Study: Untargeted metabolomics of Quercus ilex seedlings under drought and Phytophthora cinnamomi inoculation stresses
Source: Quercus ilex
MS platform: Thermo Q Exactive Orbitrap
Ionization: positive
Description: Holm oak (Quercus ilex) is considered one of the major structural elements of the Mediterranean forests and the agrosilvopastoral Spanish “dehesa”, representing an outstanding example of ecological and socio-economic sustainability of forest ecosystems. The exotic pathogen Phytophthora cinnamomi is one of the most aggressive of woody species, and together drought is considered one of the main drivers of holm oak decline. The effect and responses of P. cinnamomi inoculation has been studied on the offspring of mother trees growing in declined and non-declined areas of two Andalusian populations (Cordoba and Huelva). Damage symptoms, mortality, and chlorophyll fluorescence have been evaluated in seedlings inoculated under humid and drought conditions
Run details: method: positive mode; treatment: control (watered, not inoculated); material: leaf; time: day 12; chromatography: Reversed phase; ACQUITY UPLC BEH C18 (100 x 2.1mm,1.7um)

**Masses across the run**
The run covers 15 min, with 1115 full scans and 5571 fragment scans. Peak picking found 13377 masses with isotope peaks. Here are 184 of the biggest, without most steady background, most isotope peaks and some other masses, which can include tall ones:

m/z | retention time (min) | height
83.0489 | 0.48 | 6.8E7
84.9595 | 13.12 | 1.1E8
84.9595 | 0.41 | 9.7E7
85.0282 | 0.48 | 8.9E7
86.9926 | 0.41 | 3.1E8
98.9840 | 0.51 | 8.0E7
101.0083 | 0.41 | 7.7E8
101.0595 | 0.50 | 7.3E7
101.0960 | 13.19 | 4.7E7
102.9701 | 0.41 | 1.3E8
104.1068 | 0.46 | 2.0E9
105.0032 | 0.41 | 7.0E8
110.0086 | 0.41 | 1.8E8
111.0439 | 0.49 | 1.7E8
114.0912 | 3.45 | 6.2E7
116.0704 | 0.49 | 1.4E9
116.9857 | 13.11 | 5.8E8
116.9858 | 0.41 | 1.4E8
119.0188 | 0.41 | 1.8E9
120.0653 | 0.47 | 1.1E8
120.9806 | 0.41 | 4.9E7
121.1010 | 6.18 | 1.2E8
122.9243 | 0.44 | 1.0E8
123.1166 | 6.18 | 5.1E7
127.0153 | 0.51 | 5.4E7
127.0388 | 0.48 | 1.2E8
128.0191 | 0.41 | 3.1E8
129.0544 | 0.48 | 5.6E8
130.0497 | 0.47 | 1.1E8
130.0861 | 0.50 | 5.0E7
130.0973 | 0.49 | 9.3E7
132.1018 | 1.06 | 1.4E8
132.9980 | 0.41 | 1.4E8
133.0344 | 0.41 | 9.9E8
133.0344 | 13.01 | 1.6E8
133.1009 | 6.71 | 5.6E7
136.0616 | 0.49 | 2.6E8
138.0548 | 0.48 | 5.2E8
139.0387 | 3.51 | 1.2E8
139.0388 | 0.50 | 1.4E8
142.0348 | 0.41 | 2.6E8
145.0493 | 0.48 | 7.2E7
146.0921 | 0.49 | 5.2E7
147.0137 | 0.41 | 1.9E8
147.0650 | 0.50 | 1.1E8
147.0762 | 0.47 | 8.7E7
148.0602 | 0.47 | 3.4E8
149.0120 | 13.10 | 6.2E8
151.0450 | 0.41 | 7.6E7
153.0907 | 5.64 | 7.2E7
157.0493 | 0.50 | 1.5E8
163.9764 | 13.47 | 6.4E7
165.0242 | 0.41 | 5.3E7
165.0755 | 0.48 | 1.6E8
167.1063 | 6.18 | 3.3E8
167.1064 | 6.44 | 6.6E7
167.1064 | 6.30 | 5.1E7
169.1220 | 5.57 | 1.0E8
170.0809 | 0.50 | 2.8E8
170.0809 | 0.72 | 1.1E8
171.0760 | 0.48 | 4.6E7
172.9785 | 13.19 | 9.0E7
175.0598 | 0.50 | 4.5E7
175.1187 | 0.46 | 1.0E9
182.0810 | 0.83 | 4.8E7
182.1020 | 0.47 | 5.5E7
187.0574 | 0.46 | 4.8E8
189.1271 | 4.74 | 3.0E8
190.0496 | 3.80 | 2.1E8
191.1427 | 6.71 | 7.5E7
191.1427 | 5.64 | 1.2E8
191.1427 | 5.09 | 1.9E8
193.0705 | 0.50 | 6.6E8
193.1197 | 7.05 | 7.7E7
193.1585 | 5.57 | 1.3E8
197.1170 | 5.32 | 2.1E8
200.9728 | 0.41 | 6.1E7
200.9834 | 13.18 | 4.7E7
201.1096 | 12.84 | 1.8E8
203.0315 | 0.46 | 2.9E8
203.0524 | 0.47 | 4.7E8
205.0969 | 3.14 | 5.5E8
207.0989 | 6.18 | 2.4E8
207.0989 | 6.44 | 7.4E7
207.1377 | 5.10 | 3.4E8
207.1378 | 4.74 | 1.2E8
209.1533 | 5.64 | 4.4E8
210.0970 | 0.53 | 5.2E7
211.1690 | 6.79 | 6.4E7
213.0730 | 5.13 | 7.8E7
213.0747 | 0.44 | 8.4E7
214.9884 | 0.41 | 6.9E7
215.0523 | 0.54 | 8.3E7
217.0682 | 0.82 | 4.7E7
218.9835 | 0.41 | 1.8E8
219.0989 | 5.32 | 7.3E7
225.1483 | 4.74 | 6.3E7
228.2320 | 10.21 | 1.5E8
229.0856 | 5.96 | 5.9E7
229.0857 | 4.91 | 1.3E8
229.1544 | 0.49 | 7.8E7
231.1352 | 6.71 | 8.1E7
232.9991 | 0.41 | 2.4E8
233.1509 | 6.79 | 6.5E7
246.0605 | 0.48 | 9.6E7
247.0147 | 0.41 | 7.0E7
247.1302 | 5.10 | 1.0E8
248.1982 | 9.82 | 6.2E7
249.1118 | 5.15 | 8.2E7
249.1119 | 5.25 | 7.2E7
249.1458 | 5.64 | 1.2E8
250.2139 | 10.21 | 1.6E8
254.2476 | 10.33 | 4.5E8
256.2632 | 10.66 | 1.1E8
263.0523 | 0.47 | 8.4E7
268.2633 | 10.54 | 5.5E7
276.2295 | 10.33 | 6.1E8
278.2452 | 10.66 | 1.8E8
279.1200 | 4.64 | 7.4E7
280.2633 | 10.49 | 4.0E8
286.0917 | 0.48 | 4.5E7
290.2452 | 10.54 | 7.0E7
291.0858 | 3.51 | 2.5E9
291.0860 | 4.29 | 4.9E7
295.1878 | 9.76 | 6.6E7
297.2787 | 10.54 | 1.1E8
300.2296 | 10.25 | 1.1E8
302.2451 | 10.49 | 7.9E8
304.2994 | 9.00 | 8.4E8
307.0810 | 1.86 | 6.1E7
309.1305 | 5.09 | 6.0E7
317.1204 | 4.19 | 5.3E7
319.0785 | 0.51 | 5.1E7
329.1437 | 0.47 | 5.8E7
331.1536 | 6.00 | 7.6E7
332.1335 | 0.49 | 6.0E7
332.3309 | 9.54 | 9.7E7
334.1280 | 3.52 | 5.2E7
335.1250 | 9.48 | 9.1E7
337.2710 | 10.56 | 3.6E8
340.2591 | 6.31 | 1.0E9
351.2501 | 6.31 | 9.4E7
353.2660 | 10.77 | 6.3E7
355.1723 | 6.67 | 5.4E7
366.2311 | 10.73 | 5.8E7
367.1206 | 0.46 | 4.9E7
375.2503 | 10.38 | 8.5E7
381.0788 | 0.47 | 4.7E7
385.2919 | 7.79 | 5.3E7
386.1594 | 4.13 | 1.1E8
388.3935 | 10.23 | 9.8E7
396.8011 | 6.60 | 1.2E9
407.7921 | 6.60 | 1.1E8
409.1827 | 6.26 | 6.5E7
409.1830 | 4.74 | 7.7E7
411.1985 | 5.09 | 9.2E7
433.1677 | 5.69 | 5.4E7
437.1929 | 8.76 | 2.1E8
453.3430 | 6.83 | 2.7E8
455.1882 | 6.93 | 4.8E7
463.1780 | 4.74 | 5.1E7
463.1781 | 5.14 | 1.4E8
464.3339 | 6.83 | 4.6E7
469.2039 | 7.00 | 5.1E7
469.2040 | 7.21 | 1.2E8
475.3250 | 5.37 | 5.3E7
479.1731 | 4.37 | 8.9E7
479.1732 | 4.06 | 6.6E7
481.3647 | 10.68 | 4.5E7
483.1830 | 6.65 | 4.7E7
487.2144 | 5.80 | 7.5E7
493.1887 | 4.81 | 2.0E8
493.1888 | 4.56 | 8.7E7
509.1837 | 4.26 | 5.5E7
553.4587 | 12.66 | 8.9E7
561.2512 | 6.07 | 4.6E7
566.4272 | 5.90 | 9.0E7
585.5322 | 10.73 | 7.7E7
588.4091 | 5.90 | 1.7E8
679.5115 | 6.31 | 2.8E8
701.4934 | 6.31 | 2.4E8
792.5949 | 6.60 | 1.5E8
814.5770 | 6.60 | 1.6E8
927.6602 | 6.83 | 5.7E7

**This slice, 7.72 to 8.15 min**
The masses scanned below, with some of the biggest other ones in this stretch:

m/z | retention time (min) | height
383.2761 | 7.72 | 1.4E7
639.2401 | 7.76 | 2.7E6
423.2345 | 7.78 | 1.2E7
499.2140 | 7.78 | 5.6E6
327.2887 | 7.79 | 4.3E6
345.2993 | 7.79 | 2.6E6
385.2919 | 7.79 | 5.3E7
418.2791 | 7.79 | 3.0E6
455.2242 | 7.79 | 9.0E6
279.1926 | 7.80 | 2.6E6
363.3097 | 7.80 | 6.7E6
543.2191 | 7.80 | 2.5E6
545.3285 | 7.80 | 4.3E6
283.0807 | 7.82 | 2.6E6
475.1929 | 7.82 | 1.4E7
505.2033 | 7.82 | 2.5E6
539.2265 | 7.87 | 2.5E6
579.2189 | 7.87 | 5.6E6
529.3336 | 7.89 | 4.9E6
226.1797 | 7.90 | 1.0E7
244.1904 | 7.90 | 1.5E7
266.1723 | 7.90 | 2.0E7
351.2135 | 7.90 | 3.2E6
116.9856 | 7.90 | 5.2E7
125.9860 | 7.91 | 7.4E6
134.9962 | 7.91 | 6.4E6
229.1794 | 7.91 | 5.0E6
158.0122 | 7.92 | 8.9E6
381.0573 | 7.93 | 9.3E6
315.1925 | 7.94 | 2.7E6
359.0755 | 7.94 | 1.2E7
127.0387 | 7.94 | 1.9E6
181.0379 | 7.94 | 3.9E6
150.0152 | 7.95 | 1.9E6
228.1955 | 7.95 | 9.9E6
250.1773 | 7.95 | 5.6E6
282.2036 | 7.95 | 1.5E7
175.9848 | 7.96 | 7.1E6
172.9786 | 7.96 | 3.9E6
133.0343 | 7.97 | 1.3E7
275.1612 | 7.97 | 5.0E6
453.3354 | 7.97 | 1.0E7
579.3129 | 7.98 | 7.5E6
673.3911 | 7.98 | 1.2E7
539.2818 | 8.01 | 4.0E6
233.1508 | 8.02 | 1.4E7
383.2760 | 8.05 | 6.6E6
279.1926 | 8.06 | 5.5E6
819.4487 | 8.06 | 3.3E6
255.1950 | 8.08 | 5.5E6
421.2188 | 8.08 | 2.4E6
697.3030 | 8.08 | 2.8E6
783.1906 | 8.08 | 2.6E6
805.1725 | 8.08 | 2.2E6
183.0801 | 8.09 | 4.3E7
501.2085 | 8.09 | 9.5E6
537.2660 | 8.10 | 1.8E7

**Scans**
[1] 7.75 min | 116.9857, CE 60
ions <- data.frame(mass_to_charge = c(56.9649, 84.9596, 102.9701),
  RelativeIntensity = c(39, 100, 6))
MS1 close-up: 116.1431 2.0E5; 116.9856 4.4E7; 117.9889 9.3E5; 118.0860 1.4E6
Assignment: Likely inorganic or metal-containing ion.

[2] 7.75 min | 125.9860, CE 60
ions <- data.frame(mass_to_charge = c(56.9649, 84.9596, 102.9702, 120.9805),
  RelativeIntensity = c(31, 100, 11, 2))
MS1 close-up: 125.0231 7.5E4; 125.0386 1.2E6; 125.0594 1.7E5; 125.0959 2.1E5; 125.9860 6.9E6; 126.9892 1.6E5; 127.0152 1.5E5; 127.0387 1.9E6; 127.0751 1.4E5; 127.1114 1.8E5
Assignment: Reads as calcium adduct ion (CaC3H4NO2+).

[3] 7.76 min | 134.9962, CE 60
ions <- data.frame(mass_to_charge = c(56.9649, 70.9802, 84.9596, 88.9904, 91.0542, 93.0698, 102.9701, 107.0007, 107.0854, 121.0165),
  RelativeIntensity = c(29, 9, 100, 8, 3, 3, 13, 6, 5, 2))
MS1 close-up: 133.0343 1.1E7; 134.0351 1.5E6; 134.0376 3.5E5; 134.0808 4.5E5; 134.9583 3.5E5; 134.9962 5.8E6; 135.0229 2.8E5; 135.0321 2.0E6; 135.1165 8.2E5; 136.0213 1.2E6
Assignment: Reads as calcium adduct ion (CaC2H7O4+).

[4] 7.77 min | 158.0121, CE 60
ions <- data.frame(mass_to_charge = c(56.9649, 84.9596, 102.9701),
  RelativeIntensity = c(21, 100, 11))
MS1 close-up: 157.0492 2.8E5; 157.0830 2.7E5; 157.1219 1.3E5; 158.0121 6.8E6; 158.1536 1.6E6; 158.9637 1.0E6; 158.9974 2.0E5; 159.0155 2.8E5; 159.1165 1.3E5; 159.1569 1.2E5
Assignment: Likely inorganic or metal-containing ion.

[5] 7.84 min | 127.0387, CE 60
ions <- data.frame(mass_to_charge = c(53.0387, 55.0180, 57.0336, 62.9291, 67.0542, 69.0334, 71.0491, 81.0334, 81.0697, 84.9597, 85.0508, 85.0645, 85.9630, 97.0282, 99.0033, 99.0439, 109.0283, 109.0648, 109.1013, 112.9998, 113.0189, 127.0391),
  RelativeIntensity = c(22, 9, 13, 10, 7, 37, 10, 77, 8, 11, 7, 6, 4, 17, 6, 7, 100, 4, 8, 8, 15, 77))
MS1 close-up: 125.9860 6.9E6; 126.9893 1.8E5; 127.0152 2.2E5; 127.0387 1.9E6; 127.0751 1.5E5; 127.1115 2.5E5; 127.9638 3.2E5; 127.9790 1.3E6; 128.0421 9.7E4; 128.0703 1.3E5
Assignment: Ion formula C6H7O3+; adduct and structure open. Likely class: Organooxygen compounds.
Annotated peaks: 127.0391 = C6H7O3+ (precursor); 109.0283 = C6H5O2+ (loss of H2O); 99.0439 = C5H7O2+ (loss of CO); 97.0282 = C5H5O2+ (loss of CH2O); 81.0334 = C5H5O+ (loss of CH2O2); 71.0491 = C4H7O+ (loss of C2O2); 69.0334 = C4H5O+ (loss of C2H2O2); 57.0336 = C3H5O+ (loss of C3H2O2); 55.0180 = C3H3O+ (loss of C3H4O2); 53.0387 = C4H5+ (loss of C2H2O3)

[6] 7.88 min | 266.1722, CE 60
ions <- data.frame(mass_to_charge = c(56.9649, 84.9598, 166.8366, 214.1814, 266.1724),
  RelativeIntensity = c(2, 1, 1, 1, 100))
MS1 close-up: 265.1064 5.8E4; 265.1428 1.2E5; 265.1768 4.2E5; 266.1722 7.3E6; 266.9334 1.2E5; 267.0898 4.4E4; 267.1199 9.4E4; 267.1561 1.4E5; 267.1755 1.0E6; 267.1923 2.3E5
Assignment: Ion formula C13H25NNaO3+; adduct and structure open. Another ion of the same compound would help confirm this.

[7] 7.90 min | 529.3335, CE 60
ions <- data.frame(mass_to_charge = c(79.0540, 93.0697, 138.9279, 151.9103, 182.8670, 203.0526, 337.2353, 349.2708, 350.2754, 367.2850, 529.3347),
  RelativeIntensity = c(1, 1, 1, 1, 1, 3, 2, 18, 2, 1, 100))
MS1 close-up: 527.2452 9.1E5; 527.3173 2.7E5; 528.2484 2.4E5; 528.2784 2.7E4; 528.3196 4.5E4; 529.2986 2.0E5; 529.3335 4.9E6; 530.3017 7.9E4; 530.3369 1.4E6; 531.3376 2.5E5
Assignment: Neutral losses: C6H12O6 to 349.2708. Ranked ion formulas (unconfirmed): C26H50NaO9+ 0.62. The first would be C26H50O9 as [M+Na]+. Assuming C26H50NaO9+: fragment formulas: 367.2850 C22H39O4+, 349.2708 C20H38NaO3+, 337.2353 C18H34NaO4+, 203.0526 C6H12NaO6+, 93.0697 C7H9+, 79.0540 C6H7+.

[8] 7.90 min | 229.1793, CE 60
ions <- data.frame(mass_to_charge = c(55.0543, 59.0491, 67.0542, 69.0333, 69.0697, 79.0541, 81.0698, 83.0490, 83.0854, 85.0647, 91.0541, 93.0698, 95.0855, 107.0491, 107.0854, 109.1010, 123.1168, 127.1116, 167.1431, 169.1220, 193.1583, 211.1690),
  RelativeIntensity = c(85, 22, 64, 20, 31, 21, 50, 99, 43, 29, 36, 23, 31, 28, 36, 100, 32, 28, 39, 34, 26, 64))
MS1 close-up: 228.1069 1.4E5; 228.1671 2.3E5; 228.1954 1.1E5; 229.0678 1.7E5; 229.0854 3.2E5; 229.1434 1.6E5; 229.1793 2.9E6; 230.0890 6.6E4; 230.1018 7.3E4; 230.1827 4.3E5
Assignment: Ion formula C13H25O3+; adduct and structure open.
Annotated peaks: 211.1690 = C13H23O2+ (loss of H2O); 193.1583 = C13H21O+ (loss of 2 H2O); 169.1220 = C10H17O2+ (loss of C3H8O); 167.1431 = C11H19O+ (loss of C2H6O2); 127.1116 = C8H15O+; 123.1168 = C9H15+; 109.1010 = C8H13+; 107.0854 = C8H11+; 107.0491 = C7H7O+; 95.0855 = C7H11+; 93.0698 = C7H9+; 91.0541 = C7H7+; 85.0647 = C5H9O+; 83.0854 = C6H11+; 83.0490 = C5H7O+; 81.0698 = C6H9+; 79.0541 = C6H7+; 69.0697 = C5H9+; 69.0333 = C4H5O+; 67.0542 = C5H7+; 59.0491 = C3H7O+; 55.0543 = C4H7+

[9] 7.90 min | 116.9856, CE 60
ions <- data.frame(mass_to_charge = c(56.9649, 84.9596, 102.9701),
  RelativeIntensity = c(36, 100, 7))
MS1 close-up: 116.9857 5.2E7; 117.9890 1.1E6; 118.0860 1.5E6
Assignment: Likely inorganic or metal-containing ion.

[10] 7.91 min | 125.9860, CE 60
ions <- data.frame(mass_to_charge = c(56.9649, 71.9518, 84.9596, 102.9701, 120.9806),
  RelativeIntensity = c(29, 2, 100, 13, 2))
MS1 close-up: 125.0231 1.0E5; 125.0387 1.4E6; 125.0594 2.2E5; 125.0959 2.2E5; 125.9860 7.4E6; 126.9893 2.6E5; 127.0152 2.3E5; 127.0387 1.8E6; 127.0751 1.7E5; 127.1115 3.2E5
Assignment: Reads as calcium adduct ion (CaC3H4NO2+).

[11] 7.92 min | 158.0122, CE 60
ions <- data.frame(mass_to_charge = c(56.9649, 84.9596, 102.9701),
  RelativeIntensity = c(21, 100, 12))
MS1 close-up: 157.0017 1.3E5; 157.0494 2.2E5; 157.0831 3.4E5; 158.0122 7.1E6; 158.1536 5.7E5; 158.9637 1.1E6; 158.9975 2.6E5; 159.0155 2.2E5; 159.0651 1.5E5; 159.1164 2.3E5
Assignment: Likely inorganic or metal-containing ion.

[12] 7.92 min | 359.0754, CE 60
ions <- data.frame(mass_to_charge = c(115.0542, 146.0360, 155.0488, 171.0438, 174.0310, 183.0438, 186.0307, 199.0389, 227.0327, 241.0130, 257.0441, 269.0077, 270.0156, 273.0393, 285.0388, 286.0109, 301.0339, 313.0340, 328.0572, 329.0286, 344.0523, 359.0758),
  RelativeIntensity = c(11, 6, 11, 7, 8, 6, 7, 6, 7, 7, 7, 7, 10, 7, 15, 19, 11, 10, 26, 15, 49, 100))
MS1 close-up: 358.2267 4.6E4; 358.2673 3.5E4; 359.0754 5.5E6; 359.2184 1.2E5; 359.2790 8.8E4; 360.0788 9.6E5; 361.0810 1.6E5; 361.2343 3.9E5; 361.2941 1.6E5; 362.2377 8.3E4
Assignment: [M+H]+ of C18H14O8; a weak lead is COc1cc2c(=O)oc3c(OC)c(OC)cc4c(=O)oc(c1OC)c2c34 or something close to it.
Possible structures for C18H14O8 [M+H]+ (probability): COc1cc2c(=O)oc3c(OC)c(OC)cc4c(=O)oc(c1OC)c2c34 (13%); not listed (87%)
Annotated peaks: 359.0758 = C18H15O8+ (precursor); 344.0523 = C17H12O8+•; 329.0286 = C16H9O8+ (loss of C2H6); 328.0572 = C17H12O7+•; 313.0340 = C16H9O7+ (loss of C2H6O); 301.0339 = C15H9O7+ (loss of C3H6O); 285.0388 = C15H9O6+ (loss of C3H6O2); 273.0393 = C14H9O6+ (loss of C4H6O2); 257.0441 = C14H9O5+; 227.0327 = C13H7O4+; 199.0389 = C12H7O3+; 186.0307 = C11H6O3+•; 183.0438 = C12H7O2+; 174.0310 = C10H6O3+•; 171.0438 = C11H7O2+; 155.0488 = C11H7O+; 146.0360 = C9H6O2+•; 115.0542 = C9H7+

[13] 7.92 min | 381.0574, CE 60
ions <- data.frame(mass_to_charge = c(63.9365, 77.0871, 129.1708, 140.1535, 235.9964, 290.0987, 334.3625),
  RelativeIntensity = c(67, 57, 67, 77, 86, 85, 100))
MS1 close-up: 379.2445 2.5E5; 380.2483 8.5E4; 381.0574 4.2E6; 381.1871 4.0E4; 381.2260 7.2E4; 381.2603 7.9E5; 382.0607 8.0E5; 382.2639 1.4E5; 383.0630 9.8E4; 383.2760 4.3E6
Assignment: Comes out with scan 12, and together they fit one molecule, C18H14O8, as [M+H]+ there and [M+Na]+ here. So this ion is probably C18H14NaO8+.

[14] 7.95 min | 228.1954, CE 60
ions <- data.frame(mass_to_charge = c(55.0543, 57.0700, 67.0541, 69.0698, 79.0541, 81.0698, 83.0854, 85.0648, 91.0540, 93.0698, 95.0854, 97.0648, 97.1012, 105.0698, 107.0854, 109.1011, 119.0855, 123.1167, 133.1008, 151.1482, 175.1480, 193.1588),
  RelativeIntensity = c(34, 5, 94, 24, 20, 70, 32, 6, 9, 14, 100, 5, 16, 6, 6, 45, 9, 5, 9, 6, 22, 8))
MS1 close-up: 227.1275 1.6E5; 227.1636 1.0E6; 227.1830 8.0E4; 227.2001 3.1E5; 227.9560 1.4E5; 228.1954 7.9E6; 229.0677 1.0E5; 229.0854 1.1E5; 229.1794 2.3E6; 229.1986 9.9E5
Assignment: Ion formula C13H26NO2+; adduct and structure open.
Annotated peaks: 193.1588 = C13H21O+ (loss of H2O + NH3); 175.1480 = C13H19+ (loss of 2 H2O + NH3); 151.1482 = C11H19+ (loss of C2H7NO2); 133.1008 = C10H13+; 123.1167 = C9H15+; 119.0855 = C9H11+; 109.1011 = C8H13+; 107.0854 = C8H11+; 105.0698 = C8H9+; 97.1012 = C7H13+; 97.0648 = C6H9O+; 95.0854 = C7H11+; 93.0698 = C7H9+; 91.0540 = C7H7+; 85.0648 = C5H9O+; 83.0854 = C6H11+; 81.0698 = C6H9+; 79.0541 = C6H7+; 69.0698 = C5H9+; 67.0541 = C5H7+; 57.0700 = C4H9+; 55.0543 = C4H7+

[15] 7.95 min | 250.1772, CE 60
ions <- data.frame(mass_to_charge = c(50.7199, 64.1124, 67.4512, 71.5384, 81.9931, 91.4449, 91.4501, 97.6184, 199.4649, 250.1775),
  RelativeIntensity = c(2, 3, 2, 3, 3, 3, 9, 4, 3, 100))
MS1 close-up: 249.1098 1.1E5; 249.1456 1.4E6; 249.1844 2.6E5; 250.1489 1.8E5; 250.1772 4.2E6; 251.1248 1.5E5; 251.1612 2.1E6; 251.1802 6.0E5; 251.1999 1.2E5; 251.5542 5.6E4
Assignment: Ion formula C13H25NNaO2+; adduct and structure open. Another ion of the same compound would help confirm this.

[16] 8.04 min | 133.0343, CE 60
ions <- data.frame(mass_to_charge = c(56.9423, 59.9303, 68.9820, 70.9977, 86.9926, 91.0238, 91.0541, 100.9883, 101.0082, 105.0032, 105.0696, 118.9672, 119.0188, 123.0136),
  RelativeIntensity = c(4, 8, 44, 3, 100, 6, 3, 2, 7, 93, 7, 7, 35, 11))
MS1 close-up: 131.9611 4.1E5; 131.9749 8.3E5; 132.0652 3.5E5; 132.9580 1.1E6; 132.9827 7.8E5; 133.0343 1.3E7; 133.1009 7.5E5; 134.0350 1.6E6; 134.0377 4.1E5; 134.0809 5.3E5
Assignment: Reads as magnesium adduct ion (MgC3H9O4+).

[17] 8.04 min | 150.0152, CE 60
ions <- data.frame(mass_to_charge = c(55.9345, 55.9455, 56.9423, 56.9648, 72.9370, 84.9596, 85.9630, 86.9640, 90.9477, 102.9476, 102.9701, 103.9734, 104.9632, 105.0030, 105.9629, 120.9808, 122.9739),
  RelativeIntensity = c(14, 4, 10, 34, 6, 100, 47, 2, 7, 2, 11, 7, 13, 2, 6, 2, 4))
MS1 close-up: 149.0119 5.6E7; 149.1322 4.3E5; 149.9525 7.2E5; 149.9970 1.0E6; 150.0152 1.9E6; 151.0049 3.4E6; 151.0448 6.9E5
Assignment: Likely inorganic or metal-containing ion. The spectrum may be mixed.

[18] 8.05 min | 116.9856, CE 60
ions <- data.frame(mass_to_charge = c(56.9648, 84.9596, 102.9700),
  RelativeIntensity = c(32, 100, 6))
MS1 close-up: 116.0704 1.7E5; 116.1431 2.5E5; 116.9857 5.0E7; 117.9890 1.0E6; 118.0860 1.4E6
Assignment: Likely inorganic or metal-containing ion.

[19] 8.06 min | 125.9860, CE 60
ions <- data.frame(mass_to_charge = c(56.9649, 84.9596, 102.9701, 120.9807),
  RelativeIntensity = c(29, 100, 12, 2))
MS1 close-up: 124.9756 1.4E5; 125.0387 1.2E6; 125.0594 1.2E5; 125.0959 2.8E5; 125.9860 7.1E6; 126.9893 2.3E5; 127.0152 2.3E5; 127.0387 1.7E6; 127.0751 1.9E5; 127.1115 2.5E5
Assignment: Reads as calcium adduct ion (CaC3H4NO2+).

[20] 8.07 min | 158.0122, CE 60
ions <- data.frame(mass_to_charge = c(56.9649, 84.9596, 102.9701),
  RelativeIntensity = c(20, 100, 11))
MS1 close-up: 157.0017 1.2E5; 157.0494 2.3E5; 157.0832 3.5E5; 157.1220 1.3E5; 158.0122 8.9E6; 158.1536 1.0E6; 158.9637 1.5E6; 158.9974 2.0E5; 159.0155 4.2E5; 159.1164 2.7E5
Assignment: Likely inorganic or metal-containing ion.

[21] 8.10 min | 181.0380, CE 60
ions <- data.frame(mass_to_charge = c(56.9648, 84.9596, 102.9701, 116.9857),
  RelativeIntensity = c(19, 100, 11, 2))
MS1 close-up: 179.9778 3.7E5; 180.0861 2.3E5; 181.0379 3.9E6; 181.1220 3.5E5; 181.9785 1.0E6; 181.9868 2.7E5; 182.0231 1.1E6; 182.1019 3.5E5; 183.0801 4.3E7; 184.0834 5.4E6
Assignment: Likely inorganic or metal-containing ion.

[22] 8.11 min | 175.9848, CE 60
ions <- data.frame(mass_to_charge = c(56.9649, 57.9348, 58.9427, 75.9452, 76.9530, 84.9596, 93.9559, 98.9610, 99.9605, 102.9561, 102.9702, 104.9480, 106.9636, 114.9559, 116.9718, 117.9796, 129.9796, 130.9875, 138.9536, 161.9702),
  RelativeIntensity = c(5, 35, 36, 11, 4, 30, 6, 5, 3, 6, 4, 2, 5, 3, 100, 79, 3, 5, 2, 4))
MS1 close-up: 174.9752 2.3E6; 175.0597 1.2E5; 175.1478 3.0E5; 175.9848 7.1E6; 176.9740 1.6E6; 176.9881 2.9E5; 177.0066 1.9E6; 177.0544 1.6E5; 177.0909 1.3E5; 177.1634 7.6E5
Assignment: Likely inorganic or metal-containing ion.

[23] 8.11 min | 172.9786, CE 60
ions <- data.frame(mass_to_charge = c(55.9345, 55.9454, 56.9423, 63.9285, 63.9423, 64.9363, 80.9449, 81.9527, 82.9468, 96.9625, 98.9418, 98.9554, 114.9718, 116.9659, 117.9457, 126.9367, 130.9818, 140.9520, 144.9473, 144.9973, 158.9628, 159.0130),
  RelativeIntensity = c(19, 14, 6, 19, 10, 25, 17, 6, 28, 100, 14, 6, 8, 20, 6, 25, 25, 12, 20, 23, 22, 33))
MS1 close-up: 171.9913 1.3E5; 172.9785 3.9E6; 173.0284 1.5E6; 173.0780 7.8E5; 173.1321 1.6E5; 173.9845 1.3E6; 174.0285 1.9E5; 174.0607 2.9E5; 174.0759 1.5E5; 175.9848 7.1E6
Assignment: Likely inorganic or metal-containing ion.

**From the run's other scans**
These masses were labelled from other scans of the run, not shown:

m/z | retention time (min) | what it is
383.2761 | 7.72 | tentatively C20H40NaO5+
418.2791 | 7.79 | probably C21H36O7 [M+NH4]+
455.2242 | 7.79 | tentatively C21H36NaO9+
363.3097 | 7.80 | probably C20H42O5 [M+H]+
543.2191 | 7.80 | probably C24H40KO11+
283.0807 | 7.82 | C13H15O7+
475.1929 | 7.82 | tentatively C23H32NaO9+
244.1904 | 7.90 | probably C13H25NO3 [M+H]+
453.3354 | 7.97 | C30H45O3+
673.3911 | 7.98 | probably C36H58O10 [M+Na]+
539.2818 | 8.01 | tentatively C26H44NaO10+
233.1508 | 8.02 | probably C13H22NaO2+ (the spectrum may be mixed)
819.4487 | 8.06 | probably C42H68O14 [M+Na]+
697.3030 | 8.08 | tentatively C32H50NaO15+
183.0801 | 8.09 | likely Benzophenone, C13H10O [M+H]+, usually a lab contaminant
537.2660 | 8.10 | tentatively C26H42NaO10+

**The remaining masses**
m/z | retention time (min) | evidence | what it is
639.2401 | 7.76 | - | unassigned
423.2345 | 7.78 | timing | probably [M+Na]+ of the molecule that gives 418.2791 (C21H36O7)
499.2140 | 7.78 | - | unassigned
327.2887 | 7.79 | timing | probably [M+H-2H2O]+ of the molecule that gives 363.3097 (C20H42O5)
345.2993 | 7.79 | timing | probably [M+H-H2O]+ of the molecule that gives 363.3097 (C20H42O5)
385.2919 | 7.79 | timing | probably [M+Na]+ of the molecule that gives 363.3097 (C20H42O5)
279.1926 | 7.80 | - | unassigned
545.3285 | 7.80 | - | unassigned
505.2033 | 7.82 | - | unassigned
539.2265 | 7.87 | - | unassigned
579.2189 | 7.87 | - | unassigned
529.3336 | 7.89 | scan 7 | unassigned
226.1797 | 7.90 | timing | probably [M+H-H2O]+ of the molecule that gives 244.1904 (C13H25NO3)
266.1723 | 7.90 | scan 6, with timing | probably [M+Na]+ of the molecule that gives 244.1904 (C13H25NO3)
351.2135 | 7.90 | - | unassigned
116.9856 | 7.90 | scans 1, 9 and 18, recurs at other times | probably an inorganic or metal-containing ion (perhaps background, or a peak's tail)
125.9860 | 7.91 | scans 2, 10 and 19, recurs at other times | probably a calcium adduct ion (perhaps background, or a peak's tail)
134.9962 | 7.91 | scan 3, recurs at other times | probably a calcium adduct ion (perhaps background, or a peak's tail)
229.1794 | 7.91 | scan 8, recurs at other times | C13H25O3+ (perhaps background, or a peak's tail)
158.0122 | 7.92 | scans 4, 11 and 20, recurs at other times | probably an inorganic or metal-containing ion (perhaps background, or a peak's tail)
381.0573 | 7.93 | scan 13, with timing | probably [M+Na]+ of the molecule that gives 359.0755 (C18H14O8)
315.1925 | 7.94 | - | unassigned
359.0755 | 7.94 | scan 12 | tentatively COc1cc2c(=O)oc3c(OC)c(OC)cc4c(=O)oc(c1OC)c2c34 or an isomer, C18H14O8 [M+H]+
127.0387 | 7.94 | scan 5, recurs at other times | C6H7O3+ (perhaps background, or a peak's tail)
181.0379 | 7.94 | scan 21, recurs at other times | probably an inorganic or metal-containing ion (perhaps background, or a peak's tail)
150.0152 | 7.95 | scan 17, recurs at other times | probably an inorganic or metal-containing ion (perhaps background, or a peak's tail)
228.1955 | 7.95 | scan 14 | C13H26NO2+
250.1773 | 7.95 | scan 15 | probably C13H25NNaO2+
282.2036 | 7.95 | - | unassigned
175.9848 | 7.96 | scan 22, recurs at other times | probably an inorganic or metal-containing ion (perhaps background, or a peak's tail)
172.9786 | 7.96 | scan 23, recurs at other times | probably an inorganic or metal-containing ion (perhaps background, or a peak's tail)
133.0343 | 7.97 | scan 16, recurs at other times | probably a magnesium adduct ion (perhaps background, or a peak's tail)
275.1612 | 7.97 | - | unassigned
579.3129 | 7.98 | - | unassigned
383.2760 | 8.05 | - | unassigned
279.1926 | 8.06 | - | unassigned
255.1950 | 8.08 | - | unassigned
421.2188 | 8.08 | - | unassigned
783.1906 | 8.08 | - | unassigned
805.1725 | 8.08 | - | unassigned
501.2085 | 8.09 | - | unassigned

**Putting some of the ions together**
- At 7.79 min, 2 masses probably come from one molecule, C21H36O7: 418.2791 [M+NH4]+ and 423.2345 [M+Na]+.
- At 7.80 min, 4 masses probably come from one molecule, C20H42O5: 363.3097 [M+H]+, 385.2919 [M+Na]+, 345.2993 [M+H-H2O]+ and 327.2887 [M+H-2H2O]+.
- At 7.90 min, 3 masses probably come from one molecule, C13H25NO3: 244.1904 [M+H]+, 266.1723 [M+Na]+ and 226.1797 [M+H-H2O]+.
- At 7.94 min, 2 masses probably come from one molecule, tentatively COc1cc2c(=O)oc3c(OC)c(OC)cc4c(=O)oc(c1OC)c2c34 or an isomer (C18H14O8): 359.0755 [M+H]+ and 381.0573 [M+Na]+.